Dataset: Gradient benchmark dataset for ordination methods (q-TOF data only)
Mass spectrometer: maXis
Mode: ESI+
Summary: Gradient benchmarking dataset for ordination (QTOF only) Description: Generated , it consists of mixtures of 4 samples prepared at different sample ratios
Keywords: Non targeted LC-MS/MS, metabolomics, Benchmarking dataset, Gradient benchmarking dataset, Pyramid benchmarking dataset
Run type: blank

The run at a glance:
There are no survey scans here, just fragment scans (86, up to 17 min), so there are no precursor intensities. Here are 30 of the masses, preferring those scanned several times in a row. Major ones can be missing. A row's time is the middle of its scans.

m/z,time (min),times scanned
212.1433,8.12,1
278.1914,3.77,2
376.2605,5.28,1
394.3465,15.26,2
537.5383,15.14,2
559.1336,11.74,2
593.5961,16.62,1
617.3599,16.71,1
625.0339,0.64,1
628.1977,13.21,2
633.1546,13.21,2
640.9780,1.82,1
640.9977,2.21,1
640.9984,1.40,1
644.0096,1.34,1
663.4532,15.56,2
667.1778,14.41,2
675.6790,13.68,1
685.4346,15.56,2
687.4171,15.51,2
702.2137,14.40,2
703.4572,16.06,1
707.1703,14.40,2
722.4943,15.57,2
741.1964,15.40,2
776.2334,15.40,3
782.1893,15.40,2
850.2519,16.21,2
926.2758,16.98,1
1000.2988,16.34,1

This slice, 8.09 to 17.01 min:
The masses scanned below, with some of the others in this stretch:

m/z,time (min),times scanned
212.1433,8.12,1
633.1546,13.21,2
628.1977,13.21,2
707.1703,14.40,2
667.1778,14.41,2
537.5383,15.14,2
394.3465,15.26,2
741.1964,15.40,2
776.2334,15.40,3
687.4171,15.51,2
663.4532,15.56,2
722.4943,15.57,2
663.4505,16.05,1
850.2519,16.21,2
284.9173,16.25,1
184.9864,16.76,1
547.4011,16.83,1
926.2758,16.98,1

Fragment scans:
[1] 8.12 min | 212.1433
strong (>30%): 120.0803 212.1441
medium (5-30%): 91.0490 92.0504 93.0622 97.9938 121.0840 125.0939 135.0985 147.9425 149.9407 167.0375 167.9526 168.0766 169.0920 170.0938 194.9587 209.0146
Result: Ion formula probably C15H18N+. Estimated probability 0.78.
Annotated peaks: 92.0504 = C6H6N+ | 120.0803 = C8H10N+ (C7H8 lost) | 212.1441 = precursor
Possible structures for C15H17N [M+H]+ (probability): 19% N-phenyl-4-propan-2-ylaniline, CC(C)c1ccc(Nc2ccccc2)cc1 | 81% something else

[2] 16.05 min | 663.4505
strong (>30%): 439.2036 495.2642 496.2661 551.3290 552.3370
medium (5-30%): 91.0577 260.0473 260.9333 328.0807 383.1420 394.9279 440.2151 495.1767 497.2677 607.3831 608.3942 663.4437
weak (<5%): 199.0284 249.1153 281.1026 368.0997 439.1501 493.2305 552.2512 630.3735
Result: Likely Tris(2,4-di-tert-butylphenyl)phosphate, CC(C)(C)c1ccc(OP(=O)(Oc2ccc(C(C)(C)C)cc2C(C)(C)C)Oc2ccc(C(C)(C)C)cc2C(C)(C)C)c(C(C)(C)C)c1 (C42H63O4P, [M+H]+). Estimated probability 0.82.
Annotated peaks: 383.1420 = C22H24O4P+ | 439.2036 = C26H32O4P+ | 495.2642 = C30H40O4P+ | 551.3290 = C34H48O4P+
Possible structures for C42H63O4P [M+H]+ (probability): 82% Tris(2,4-di-tert-butylphenyl)phosphate, CC(C)(C)c1ccc(OP(=O)(Oc2ccc(C(C)(C)C)cc2C(C)(C)C)Oc2ccc(C(C)(C)C)cc2C(C)(C)C)c(C(C)(C)C)c1 | 18% something else

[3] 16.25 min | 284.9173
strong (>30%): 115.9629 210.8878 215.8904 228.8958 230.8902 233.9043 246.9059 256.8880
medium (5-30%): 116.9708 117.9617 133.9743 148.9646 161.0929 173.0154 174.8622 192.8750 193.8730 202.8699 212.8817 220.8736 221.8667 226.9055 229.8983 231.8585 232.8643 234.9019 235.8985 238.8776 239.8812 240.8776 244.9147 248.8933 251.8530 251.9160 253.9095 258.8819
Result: Likely inorganic or metal-containing ion. Estimated probability 0.80.

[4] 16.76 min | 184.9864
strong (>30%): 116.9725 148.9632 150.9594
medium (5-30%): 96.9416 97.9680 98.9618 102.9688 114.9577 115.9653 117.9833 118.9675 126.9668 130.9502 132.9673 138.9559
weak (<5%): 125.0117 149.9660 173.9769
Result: Likely inorganic or metal-containing ion. Estimated probability 0.80.

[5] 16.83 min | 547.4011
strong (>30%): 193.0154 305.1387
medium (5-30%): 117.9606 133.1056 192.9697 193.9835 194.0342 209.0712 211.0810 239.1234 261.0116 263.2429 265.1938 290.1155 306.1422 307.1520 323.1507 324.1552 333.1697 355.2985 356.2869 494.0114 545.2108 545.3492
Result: Composition C33H55O6+; not identified further. Much of the strong signal is not assigned to this ion.

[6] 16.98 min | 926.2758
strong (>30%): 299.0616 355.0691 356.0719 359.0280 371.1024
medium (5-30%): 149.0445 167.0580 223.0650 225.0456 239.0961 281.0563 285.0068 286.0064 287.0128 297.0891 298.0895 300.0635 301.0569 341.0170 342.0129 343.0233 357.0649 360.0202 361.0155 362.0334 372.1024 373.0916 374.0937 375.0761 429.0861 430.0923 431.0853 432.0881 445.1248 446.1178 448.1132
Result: Likely siloxane background ion. Estimated probability 0.95.

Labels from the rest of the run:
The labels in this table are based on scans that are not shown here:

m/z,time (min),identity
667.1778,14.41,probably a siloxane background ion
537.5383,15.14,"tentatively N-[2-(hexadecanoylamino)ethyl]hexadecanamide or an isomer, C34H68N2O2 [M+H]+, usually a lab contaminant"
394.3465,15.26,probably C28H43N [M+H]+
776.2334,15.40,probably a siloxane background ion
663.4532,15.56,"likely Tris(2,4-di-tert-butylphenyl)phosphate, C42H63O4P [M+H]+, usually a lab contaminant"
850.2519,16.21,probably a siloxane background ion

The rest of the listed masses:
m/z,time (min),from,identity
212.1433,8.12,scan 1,tentatively C15H18N+
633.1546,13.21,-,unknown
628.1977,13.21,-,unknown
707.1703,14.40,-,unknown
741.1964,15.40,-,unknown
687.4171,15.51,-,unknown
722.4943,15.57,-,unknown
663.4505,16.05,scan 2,"likely Tris(2,4-di-tert-butylphenyl)phosphate, C42H63O4P [M+H]+, usually a lab contaminant"
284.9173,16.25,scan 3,probably an inorganic or metal-containing ion
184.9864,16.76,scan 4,probably an inorganic or metal-containing ion
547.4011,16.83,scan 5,probably C33H55O6+ (the spectrum may be mixed)
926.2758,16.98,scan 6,probably a siloxane background ion